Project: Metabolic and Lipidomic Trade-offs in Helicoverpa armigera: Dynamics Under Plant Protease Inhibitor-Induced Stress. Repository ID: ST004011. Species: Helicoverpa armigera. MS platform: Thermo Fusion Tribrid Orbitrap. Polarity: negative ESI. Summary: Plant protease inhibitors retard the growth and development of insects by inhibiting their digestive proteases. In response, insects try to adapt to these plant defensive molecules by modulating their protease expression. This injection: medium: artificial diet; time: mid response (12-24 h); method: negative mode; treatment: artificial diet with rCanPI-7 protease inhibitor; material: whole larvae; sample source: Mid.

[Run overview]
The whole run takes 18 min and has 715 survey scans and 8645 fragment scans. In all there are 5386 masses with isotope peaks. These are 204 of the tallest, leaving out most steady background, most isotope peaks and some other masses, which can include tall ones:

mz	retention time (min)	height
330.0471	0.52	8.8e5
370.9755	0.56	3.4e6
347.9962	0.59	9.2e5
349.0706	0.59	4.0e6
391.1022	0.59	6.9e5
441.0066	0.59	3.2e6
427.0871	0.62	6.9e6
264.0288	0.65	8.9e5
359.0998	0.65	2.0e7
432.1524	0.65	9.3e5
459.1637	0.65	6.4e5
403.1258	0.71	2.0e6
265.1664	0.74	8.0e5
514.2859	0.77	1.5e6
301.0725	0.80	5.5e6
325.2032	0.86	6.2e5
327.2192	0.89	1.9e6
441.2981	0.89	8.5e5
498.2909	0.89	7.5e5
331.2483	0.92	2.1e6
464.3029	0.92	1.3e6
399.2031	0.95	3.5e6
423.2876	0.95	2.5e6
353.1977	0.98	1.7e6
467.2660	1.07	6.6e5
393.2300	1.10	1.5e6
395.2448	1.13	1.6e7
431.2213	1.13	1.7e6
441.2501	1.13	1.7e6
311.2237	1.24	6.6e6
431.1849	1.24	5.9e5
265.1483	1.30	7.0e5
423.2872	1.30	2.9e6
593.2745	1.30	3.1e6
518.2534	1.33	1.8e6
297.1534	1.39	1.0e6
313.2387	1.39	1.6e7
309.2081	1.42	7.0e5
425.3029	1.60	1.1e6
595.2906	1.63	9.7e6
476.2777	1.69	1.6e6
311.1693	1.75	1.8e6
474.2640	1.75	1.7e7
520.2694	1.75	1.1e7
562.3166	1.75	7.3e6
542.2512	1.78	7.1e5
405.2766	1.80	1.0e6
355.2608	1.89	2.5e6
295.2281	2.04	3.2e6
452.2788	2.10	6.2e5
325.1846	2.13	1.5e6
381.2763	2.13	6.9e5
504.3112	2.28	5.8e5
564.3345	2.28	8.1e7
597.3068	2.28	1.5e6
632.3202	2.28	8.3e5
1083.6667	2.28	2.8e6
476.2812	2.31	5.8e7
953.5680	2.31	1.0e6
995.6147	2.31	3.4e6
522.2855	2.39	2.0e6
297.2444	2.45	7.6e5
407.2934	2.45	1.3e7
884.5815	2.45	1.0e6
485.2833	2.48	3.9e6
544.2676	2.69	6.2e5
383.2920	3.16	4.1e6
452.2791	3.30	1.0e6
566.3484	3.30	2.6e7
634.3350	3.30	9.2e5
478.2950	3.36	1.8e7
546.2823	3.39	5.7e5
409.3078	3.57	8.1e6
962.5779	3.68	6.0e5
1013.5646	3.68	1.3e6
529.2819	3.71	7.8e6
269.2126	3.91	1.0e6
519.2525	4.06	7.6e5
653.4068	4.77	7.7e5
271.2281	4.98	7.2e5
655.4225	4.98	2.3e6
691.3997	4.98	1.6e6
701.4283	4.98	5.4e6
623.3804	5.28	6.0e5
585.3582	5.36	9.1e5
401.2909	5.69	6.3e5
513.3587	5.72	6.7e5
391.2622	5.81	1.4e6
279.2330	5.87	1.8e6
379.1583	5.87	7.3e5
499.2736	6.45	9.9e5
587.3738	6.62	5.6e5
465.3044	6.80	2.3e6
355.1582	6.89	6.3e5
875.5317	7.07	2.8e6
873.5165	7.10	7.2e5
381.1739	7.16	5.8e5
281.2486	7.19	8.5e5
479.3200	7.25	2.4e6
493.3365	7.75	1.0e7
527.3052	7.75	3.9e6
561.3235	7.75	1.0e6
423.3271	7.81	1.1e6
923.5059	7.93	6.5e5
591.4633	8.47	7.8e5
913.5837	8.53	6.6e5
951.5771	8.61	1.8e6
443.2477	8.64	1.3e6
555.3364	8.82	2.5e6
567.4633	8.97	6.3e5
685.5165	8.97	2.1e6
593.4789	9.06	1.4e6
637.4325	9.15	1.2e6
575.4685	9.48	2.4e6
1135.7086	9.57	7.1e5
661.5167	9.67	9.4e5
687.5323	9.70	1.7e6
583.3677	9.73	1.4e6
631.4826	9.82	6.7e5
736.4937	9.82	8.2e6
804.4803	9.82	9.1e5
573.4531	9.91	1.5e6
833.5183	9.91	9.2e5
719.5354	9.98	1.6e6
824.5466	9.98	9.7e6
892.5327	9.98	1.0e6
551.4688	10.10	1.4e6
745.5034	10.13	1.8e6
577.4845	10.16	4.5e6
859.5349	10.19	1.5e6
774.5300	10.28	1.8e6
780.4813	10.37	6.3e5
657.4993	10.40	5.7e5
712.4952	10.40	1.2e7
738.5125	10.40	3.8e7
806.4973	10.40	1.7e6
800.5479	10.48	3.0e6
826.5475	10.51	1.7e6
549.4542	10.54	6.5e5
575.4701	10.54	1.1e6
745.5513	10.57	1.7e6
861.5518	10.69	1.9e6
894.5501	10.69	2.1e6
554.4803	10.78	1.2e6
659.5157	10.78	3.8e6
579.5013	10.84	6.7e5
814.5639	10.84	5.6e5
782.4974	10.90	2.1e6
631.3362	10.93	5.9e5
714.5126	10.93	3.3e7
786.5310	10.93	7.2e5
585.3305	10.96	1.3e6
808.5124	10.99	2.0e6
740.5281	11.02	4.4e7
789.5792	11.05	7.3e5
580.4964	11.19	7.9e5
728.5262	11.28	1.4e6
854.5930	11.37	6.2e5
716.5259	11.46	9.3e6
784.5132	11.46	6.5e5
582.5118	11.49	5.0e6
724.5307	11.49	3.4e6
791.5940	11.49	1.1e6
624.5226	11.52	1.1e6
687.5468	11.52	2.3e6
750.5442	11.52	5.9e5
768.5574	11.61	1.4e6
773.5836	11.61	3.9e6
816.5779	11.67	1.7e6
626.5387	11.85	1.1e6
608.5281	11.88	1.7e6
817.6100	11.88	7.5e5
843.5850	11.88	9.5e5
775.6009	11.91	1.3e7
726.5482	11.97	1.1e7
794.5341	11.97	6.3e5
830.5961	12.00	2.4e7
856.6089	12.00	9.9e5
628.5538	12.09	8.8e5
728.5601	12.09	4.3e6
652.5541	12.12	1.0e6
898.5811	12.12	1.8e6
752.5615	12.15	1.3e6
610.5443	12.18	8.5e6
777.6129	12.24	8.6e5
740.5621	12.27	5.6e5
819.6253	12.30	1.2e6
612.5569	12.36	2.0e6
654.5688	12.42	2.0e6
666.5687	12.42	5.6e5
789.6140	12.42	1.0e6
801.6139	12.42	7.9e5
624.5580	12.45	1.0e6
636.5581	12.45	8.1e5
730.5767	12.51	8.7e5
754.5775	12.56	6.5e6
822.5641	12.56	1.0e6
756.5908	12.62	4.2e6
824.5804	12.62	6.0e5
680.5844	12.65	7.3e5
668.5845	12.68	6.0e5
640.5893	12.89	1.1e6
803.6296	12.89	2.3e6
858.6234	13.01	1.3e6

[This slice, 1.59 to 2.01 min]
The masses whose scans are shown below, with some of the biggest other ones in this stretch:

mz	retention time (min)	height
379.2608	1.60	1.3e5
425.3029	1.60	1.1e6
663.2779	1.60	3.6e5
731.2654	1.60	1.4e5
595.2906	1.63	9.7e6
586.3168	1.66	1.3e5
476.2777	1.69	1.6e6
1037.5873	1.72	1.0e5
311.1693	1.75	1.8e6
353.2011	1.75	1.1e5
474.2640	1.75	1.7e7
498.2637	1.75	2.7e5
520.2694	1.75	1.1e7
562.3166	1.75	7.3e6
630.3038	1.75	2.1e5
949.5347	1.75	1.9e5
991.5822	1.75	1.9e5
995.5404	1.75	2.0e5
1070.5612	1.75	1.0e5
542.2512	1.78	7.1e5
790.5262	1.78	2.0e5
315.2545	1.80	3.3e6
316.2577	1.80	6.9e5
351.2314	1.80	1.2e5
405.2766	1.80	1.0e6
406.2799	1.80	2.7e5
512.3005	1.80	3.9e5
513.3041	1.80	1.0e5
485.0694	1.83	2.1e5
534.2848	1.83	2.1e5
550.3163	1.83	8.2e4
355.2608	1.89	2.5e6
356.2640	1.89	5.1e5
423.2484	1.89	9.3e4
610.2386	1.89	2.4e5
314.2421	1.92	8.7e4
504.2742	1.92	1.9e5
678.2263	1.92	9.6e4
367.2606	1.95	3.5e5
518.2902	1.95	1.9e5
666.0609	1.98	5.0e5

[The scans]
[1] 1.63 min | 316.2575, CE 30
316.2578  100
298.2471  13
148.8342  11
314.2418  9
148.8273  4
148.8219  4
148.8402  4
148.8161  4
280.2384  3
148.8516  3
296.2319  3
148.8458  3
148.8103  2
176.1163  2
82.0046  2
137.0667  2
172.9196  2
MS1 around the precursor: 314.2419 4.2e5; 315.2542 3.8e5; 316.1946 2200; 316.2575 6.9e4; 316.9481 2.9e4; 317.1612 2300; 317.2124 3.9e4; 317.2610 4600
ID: Composition C18H35O4-; not identified further. The selected precursor is its M+1 isotope peak.

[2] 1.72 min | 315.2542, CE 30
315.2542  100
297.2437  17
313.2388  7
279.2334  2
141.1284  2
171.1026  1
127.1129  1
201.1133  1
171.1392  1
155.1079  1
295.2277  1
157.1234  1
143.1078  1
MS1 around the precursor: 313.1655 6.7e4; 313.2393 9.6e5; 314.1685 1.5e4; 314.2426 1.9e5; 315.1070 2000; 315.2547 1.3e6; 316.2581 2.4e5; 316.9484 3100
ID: Level 2: 9,10-Dihydroxystearic acid | C18H36O4 | [M-H]- | CCCCCCCCC(O)C(O)CCCCCCCC(=O)O Shorthand FA 18:0;O2. Chain isomers are possible. Class: Lipids and lipid-like molecules > Fatty Acyls.
Peaks:
127.1129 C8H15O- (loss of C10H20O3)
141.1284 C9H17O- (loss of C9H18O3)
155.1079 C9H15O2- (loss of C9H20O2)
171.1026 C9H15O3- (loss of C9H20O)
171.1392 C10H19O2- (loss of C8H16O2)
201.1133 C10H17O4- (loss of C8H18)
279.2334 C18H31O2- (loss of 2 H2O)
297.2437 C18H33O3- (loss of H2O)
315.2542 C18H35O4- (precursor)

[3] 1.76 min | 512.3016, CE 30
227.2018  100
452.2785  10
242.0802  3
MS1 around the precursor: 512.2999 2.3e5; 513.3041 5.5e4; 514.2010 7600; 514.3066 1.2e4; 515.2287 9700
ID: Tentatively the lipid LPC 14:0 (C22H46NO7P, [M+HCOO]-). Estimated probability 0.67.
Peaks:
227.2018 C14H27O2-
452.2785 C21H43NO7P- (loss of C2H4O2)

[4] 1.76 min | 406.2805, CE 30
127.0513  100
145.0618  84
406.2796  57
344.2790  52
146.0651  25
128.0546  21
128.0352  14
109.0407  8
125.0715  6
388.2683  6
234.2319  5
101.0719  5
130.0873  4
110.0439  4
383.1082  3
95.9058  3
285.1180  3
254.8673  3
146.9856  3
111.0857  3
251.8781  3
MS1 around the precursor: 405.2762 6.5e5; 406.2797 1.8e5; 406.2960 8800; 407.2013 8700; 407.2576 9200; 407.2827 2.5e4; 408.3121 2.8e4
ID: Tentatively the lipid FA 18:3 amide of glutamine (C23H38N2O4, [M-H]-). The selected precursor is its M+1 isotope peak. Estimated probability 0.65.

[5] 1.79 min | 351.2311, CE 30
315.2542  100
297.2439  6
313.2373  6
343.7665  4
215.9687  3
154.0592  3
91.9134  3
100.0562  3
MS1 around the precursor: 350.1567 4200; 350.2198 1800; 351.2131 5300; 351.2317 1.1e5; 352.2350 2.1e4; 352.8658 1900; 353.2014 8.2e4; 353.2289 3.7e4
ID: Comes out with scan 2, and together they fit one molecule, C18H36O4, as [M-H]- there and [M+Cl]- here. That would make the ion C18H36ClO4-.
Peaks:
297.2439 C18H33O3-
315.2542 C18H35O4- (loss of HCl)

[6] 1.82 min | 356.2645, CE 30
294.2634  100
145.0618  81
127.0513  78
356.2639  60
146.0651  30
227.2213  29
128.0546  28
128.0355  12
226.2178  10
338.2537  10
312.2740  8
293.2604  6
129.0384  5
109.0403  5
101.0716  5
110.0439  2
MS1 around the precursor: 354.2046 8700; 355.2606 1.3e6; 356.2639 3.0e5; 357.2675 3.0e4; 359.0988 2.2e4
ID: Composition C19H35N2O4-; not identified further. The selected precursor is its M+1 isotope peak.

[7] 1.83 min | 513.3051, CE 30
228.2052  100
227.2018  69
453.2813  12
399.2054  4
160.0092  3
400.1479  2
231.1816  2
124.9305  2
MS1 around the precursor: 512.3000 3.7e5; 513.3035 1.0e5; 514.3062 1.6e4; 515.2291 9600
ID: Tentative composition C23H47NO9P-. The selected precursor is its M+1 isotope peak.

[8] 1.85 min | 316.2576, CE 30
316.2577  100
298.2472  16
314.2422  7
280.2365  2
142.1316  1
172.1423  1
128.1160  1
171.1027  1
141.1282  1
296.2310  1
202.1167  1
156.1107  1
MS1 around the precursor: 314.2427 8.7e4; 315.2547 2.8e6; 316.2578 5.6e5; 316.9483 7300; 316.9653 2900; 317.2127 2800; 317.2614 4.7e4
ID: Composition C18H35O4-; not identified further. The selected precursor is its M+1 isotope peak.

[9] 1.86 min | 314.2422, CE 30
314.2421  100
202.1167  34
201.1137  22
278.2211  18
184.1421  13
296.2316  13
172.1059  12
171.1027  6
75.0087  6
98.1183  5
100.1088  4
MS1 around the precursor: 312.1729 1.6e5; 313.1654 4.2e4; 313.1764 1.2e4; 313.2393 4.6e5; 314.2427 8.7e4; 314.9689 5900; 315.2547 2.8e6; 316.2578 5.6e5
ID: Composition C18H33O4-; not identified further. The selected precursor is its M+1 isotope peak.

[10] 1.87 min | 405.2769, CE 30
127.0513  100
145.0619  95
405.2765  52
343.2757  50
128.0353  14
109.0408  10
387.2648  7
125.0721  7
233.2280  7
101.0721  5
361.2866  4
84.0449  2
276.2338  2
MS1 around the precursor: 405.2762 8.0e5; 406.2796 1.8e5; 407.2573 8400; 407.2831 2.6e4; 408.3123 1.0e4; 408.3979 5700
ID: Probably FA 18:3 amide of glutamine, C23H38N2O4, as [M-H]-. Estimated probability 0.73.
Peaks:
101.0721 C4H9N2O-
109.0408 C5H5N2O-
125.0721 C6H9N2O-
127.0513 C5H7N2O2-
128.0353 C5H6NO3-
145.0619 C5H9N2O3-
233.2280 C17H29- (loss of C6H8N2O4)
343.2757 C22H35N2O- (loss of CH2O3)
387.2648 C23H35N2O3- (loss of H2O)
405.2765 C23H37N2O4- (precursor)

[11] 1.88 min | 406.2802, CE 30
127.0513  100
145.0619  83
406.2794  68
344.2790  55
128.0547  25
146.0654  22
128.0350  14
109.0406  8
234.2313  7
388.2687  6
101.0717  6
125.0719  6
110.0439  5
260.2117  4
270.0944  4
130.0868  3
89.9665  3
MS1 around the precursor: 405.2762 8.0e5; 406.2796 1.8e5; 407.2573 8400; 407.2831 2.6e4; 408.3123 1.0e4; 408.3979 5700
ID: Tentatively the lipid FA 18:3 amide of glutamine (C23H38N2O4, [M-H]-). The selected precursor is its M+1 isotope peak. Estimated probability 0.67.

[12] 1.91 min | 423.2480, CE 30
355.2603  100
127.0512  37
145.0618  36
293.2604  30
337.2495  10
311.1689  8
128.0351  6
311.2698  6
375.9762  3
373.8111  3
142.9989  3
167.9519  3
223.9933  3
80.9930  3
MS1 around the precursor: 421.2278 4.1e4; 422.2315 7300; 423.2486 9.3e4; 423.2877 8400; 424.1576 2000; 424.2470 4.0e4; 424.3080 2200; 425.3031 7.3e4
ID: Likely Gln-C14:0, CCCCCCCCCCCCCC(=O)NC(CCC(N)=O)C(=O)O or a close isomer (C19H36N2O4, [M-H+HCOONa]-). Estimated probability 0.73. Likely class: Carboxylic acids and derivatives. Another ion of the same compound would help confirm this.
Peaks:
127.0512 C5H7N2O2-
128.0351 C5H6NO3-
145.0618 C5H9N2O3-
293.2604 C18H33N2O- (loss of C2H3NaO5)
311.2698 C18H35N2O2- (loss of C2HNaO4)
337.2495 C19H33N2O3- (loss of CH3NaO3)
355.2603 C19H35N2O4- (loss of CHNaO2)

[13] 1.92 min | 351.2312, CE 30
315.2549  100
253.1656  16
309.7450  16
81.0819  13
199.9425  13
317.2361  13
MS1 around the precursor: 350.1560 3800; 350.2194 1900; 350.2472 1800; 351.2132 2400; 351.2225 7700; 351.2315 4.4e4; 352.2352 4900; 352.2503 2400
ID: Appears at about the same time as scan 2, and the two masses fit one molecule, C18H36O4, as [M-H]- there and [M+Cl]- here. The ion is then C18H36ClO4-.
Peaks:
315.2549 C18H35O4- (loss of HCl)
Chance of each structure for C18H36O4 [M+Cl]-:
0.38 9,10-Dihydroxystearic acid, CCCCCCCCC(O)C(O)CCCCCCCC(=O)O
0.04 9,18-dihydroxyoctadecanoic acid, O=C(O)CCCCCCCC(O)CCCCCCCCCO
0.58 other

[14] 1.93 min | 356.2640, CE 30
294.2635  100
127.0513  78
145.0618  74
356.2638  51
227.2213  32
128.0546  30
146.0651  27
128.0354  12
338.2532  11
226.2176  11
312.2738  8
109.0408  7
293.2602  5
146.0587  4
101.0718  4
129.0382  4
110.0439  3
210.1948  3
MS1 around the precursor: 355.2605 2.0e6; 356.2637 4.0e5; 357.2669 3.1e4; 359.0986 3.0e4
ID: Composition C19H35N2O4-; not identified further. The selected precursor is its M+1 isotope peak.

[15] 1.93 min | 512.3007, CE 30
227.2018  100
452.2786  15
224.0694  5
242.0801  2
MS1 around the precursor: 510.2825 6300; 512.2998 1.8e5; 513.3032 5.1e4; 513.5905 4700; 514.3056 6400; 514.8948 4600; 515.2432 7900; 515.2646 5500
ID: Tentatively the lipid LPC 14:0 (C22H46NO7P, [M+HCOO]-). Estimated probability 0.67.
Peaks:
224.0694 C7H15NO5P-
227.2018 C14H27O2-
452.2786 C21H43NO7P- (loss of C2H4O2)

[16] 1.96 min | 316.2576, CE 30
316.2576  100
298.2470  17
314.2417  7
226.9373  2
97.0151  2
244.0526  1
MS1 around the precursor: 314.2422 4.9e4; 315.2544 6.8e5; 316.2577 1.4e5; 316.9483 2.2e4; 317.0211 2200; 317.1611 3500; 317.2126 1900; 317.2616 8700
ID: Composition C18H35O4-; not identified further. The selected precursor is its M+1 isotope peak.

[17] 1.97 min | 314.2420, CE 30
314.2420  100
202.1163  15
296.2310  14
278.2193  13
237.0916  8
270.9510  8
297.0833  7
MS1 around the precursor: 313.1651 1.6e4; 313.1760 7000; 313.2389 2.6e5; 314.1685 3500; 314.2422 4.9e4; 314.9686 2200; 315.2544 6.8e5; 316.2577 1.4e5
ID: Tentative composition C18H33O4-. The selected precursor is its M+1 isotope peak.

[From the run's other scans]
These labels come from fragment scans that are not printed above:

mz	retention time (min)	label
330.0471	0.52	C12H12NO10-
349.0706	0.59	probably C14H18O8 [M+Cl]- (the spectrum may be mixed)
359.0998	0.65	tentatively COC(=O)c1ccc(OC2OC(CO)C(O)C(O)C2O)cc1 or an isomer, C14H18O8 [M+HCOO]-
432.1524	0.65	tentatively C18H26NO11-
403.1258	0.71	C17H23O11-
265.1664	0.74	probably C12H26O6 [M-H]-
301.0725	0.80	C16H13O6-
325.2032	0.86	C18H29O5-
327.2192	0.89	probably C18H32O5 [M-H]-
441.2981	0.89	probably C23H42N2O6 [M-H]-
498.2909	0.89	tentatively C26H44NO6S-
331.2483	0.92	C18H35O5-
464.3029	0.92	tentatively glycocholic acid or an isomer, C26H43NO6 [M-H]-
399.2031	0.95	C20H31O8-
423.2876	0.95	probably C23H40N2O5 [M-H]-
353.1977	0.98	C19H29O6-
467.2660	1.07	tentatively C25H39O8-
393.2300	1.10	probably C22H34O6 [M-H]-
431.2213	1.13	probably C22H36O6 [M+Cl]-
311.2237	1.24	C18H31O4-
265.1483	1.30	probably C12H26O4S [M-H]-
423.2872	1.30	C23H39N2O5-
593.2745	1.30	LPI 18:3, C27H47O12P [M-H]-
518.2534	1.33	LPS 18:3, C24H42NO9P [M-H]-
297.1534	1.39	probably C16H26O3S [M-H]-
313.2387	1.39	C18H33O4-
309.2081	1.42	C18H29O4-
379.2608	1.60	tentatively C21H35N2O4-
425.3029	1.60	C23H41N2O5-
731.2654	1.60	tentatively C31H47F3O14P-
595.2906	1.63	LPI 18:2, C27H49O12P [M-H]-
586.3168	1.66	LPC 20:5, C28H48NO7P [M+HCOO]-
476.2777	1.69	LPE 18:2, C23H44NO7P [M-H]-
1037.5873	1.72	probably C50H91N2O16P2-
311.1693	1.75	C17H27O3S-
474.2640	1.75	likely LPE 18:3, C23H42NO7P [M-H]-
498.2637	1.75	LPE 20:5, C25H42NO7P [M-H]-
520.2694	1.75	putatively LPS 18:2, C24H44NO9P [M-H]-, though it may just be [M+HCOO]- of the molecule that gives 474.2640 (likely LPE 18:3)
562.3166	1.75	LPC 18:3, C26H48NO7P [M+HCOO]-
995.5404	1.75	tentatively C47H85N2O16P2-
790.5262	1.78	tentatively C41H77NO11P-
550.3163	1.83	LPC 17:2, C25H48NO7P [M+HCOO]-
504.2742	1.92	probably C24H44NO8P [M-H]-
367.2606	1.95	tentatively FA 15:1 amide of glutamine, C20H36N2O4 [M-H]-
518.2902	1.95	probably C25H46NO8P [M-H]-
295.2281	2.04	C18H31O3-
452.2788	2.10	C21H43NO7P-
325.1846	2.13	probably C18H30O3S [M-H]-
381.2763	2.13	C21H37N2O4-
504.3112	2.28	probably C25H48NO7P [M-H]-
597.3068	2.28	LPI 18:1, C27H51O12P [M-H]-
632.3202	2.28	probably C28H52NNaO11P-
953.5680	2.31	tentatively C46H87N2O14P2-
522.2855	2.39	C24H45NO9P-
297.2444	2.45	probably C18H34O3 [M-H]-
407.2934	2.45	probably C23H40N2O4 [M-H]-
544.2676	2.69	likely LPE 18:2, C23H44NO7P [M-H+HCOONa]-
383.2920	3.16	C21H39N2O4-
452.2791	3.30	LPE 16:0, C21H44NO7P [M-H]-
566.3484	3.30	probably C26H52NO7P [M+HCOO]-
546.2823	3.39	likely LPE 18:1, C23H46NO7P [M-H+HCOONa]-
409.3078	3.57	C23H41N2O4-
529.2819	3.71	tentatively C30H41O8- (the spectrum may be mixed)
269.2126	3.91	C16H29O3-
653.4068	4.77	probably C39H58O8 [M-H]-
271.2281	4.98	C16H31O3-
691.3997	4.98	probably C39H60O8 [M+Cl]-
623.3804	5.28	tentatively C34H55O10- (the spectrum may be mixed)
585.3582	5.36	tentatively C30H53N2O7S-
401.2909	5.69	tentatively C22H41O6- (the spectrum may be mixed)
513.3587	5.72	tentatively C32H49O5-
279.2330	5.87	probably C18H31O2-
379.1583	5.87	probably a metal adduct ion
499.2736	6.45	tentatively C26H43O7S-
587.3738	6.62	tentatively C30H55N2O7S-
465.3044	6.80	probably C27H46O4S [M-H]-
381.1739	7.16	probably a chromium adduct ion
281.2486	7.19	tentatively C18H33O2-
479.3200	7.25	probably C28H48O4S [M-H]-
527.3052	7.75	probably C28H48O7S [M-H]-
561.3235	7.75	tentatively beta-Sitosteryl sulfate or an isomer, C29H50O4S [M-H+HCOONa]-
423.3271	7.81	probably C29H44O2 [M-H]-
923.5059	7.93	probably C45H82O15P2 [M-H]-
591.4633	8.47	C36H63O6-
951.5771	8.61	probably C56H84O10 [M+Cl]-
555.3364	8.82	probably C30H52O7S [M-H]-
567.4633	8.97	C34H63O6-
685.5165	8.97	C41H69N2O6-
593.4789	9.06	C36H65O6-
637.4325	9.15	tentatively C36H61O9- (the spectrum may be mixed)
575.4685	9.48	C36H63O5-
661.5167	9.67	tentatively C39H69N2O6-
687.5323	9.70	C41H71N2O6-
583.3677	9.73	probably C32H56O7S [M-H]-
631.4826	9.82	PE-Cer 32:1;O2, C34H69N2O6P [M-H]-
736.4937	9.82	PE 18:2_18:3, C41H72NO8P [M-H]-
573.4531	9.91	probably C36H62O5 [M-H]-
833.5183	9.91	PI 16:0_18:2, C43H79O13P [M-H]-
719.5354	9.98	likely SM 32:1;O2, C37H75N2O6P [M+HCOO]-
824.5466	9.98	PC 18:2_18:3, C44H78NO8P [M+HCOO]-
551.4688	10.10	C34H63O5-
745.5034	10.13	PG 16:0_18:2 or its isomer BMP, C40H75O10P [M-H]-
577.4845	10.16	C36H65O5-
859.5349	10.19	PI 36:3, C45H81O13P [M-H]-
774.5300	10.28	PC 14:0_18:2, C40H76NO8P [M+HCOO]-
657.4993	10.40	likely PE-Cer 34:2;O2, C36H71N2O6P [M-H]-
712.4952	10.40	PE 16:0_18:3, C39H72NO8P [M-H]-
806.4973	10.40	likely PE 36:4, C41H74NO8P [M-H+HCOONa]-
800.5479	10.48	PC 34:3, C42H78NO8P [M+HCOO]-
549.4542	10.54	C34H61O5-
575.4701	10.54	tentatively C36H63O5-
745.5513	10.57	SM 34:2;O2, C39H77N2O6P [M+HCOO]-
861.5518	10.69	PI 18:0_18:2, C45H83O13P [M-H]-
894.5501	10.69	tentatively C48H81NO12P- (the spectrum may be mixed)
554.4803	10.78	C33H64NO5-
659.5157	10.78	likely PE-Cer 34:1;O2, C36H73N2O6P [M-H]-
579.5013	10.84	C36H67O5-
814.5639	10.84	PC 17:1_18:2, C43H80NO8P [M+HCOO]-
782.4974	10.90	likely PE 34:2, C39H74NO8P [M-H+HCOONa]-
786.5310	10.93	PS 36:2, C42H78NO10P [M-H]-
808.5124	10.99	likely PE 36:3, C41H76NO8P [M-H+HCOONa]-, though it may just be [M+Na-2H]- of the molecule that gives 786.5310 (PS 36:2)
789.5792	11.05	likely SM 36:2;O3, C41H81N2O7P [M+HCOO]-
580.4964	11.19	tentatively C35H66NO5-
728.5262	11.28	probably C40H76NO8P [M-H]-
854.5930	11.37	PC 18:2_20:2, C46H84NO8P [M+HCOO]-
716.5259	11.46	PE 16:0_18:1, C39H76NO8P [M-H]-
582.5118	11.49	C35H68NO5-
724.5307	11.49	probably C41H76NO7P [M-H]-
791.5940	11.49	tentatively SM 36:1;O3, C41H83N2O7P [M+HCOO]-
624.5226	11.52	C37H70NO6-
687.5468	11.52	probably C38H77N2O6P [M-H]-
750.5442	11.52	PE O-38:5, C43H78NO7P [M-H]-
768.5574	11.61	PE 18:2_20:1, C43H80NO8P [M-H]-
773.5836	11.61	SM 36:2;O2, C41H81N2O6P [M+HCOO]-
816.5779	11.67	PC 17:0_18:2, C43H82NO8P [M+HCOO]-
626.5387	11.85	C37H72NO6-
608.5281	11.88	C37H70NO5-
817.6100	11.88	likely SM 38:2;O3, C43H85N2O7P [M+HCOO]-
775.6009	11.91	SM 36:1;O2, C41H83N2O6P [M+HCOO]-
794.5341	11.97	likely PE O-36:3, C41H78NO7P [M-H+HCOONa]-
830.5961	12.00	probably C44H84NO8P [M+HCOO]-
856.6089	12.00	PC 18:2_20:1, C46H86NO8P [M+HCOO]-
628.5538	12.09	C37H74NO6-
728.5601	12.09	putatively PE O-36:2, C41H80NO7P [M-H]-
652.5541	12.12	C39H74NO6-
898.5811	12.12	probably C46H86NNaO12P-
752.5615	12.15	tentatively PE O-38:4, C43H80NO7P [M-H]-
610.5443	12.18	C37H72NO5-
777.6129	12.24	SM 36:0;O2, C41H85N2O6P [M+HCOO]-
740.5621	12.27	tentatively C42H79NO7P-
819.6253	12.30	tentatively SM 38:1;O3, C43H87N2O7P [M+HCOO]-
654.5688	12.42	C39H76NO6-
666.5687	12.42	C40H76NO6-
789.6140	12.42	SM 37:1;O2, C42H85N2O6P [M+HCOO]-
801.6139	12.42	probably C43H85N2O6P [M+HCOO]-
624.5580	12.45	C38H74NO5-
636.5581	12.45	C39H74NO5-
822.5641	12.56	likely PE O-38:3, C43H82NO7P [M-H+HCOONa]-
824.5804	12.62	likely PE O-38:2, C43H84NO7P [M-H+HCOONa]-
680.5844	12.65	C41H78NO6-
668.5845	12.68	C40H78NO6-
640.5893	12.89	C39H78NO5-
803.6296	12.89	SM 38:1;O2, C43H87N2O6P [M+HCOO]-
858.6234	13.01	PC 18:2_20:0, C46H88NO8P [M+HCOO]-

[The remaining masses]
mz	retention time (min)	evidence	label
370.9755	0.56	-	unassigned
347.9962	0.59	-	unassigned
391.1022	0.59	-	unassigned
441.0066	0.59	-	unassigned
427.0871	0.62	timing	probably [M+HCOO+HCOONa]- of the molecule that gives 359.0998 (tentatively COC(=O)c1ccc(OC2OC(CO)C(O)C(O)C2O)cc1 or an isomer)
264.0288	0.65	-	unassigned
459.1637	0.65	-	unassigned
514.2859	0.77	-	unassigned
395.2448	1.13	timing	probably [M-H]- of the molecule that gives 431.2213 (C22H36O6)
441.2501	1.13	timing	probably [M+HCOO]- of the molecule that gives 431.2213 (C22H36O6)
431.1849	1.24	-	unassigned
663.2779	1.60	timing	probably [M-H+HCOONa]- of the molecule that gives 595.2906 (LPI 18:2)
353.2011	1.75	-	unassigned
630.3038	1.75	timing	probably [M+HCOO+HCOONa]- of the molecule that gives 562.3166 (LPC 18:3)
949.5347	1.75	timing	probably [2M-H]- of the molecule that gives 474.2640 (likely LPE 18:3)
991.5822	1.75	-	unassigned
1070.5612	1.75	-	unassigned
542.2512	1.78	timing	probably [M-H+HCOONa]- of the molecule that gives 474.2640 (likely LPE 18:3)
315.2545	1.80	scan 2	putatively 9,10-Dihydroxystearic acid or an isomer, C18H36O4 [M-H]-
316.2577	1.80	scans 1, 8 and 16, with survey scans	probably an isotope peak of 315.2545
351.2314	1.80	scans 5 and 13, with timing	probably [M+Cl]- of the molecule that gives 315.2545 (putatively 9,10-Dihydroxystearic acid or an isomer)
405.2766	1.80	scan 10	likely FA 18:3 amide of glutamine, C23H38N2O4 [M-H]-
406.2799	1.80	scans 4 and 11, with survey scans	probably an isotope peak of 405.2766
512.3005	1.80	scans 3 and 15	tentatively LPC 14:0, C22H46NO7P [M+HCOO]-
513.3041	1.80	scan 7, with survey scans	probably an isotope peak of 512.3005
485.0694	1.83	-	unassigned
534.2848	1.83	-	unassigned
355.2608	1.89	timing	probably [M-H]- of the molecule that gives 423.2484 (likely Gln-C14:0 or an isomer)
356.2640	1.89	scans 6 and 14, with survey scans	probably an isotope peak of 355.2608
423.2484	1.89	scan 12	likely Gln-C14:0 or an isomer, C19H36N2O4 [M-H+HCOONa]-
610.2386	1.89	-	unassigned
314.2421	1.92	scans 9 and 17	perhaps an isotope peak of C18H33O4-
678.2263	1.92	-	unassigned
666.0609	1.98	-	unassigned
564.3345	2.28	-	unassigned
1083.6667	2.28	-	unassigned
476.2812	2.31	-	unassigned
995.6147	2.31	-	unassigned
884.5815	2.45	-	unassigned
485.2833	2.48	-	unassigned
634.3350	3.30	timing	probably [M+HCOO+HCOONa]- of the molecule that gives 566.3484 (C26H52NO7P)
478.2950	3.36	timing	probably [M-H]- of the molecule that gives 546.2823 (likely LPE 18:1)
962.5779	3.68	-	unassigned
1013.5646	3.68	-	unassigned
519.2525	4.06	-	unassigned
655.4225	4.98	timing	probably [M-H]- of the molecule that gives 691.3997 (C39H60O8)
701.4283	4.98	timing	probably [M+HCOO]- of the molecule that gives 691.3997 (C39H60O8)
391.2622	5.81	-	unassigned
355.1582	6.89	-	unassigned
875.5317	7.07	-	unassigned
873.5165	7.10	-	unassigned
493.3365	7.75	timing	probably [M-H]- of the molecule that gives 561.3235 (tentatively beta-Sitosteryl sulfate or an isomer)
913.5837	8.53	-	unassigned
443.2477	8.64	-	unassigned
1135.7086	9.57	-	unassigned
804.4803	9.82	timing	probably [M-H+HCOONa]- of the molecule that gives 736.4937 (PE 18:2_18:3)
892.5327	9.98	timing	probably [M+HCOO+HCOONa]- of the molecule that gives 824.5466 (PC 18:2_18:3)
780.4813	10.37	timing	probably [M-H+HCOONa]- of the molecule that gives 712.4952 (PE 16:0_18:3)
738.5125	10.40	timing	probably [M-H]- of the molecule that gives 806.4973 (likely PE 36:4)
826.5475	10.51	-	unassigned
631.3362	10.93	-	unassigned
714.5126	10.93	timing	probably [M-H]- of the molecule that gives 782.4974 (likely PE 34:2)
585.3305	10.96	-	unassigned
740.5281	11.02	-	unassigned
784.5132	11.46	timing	probably [M-H+HCOONa]- of the molecule that gives 716.5259 (PE 16:0_18:1)
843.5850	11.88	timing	probably [M+HCOO+HCOONa]- of the molecule that gives 775.6009 (SM 36:1;O2)
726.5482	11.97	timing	probably [M-H]- of the molecule that gives 794.5341 (likely PE O-36:3)
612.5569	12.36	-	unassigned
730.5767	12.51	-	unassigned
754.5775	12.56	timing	probably [M-H]- of the molecule that gives 822.5641 (likely PE O-38:3)
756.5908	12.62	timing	probably [M-H]- of the molecule that gives 824.5804 (likely PE O-38:2)

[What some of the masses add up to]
- At 0.65 min, 2 masses probably come from one molecule, tentatively COC(=O)c1ccc(OC2OC(CO)C(O)C(O)C2O)cc1 or an isomer (C14H18O8): 359.0998 [M+HCOO]- and 427.0871 [M+HCOO+HCOONa]-.
- At 1.13 min, 3 masses probably come from one molecule, C22H36O6: 431.2213 [M+Cl]-, 395.2448 [M-H]- and 441.2501 [M+HCOO]-.
- At 1.63 min, 2 masses probably come from one molecule, LPI 18:2 (C27H49O12P): 595.2906 [M-H]- and 663.2779 [M-H+HCOONa]-.
- At 1.75 min, 3 masses probably come from one molecule, likely LPE 18:3 (C23H42NO7P): 474.2640 [M-H]-, 542.2512 [M-H+HCOONa]- and 949.5347 [2M-H]-.
- At 1.75 min, 2 masses probably come from one molecule, LPC 18:3 (C26H48NO7P): 562.3166 [M+HCOO]- and 630.3038 [M+HCOO+HCOONa]-.
- At 1.80 min, 2 masses probably come from one molecule, putatively 9,10-Dihydroxystearic acid or an isomer (C18H36O4): 315.2545 [M-H]- and 351.2314 [M+Cl]-.
- At 1.89 min, 2 masses probably come from one molecule, likely Gln-C14:0 or an isomer (C19H36N2O4): 423.2484 [M-H+HCOONa]- and 355.2608 [M-H]-.
- At 3.30 min, 2 masses probably come from one molecule, C26H52NO7P: 566.3484 [M+HCOO]- and 634.3350 [M+HCOO+HCOONa]-.
- At 3.39 min, 2 masses probably come from one molecule, likely LPE 18:1 (C23H46NO7P): 546.2823 [M-H+HCOONa]- and 478.2950 [M-H]-.
- At 4.98 min, 3 masses probably come from one molecule, C39H60O8: 691.3997 [M+Cl]-, 655.4225 [M-H]- and 701.4283 [M+HCOO]-.
- At 7.75 min, 2 masses probably come from one molecule, tentatively beta-Sitosteryl sulfate or an isomer (C29H50O4S): 561.3235 [M-H+HCOONa]- and 493.3365 [M-H]-.
- At 9.82 min, 2 masses probably come from one molecule, PE 18:2_18:3 (C41H72NO8P): 736.4937 [M-H]- and 804.4803 [M-H+HCOONa]-.
- At 9.98 min, 2 masses probably come from one molecule, PC 18:2_18:3 (C44H78NO8P): 824.5466 [M+HCOO]- and 892.5327 [M+HCOO+HCOONa]-.
- At 10.40 min, 2 masses probably come from one molecule, PE 16:0_18:3 (C39H72NO8P): 712.4952 [M-H]- and 780.4813 [M-H+HCOONa]-.
- At 10.40 min, 2 masses probably come from one molecule, likely PE 36:4 (C41H74NO8P): 806.4973 [M-H+HCOONa]- and 738.5125 [M-H]-.
- At 10.90 min, 2 masses probably come from one molecule, likely PE 34:2 (C39H74NO8P): 782.4974 [M-H+HCOONa]- and 714.5126 [M-H]-.
- At 11.46 min, 2 masses probably come from one molecule, PE 16:0_18:1 (C39H76NO8P): 716.5259 [M-H]- and 784.5132 [M-H+HCOONa]-.
- At 11.91 min, 2 masses probably come from one molecule, SM 36:1;O2 (C41H83N2O6P): 775.6009 [M+HCOO]- and 843.5850 [M+HCOO+HCOONa]-.
- At 11.97 min, 2 masses probably come from one molecule, likely PE O-36:3 (C41H78NO7P): 794.5341 [M-H+HCOONa]- and 726.5482 [M-H]-.
- At 12.56 min, 2 masses probably come from one molecule, likely PE O-38:3 (C43H82NO7P): 822.5641 [M-H+HCOONa]- and 754.5775 [M-H]-.
- At 12.62 min, 2 masses probably come from one molecule, likely PE O-38:2 (C43H84NO7P): 824.5804 [M-H+HCOONa]- and 756.5908 [M-H]-.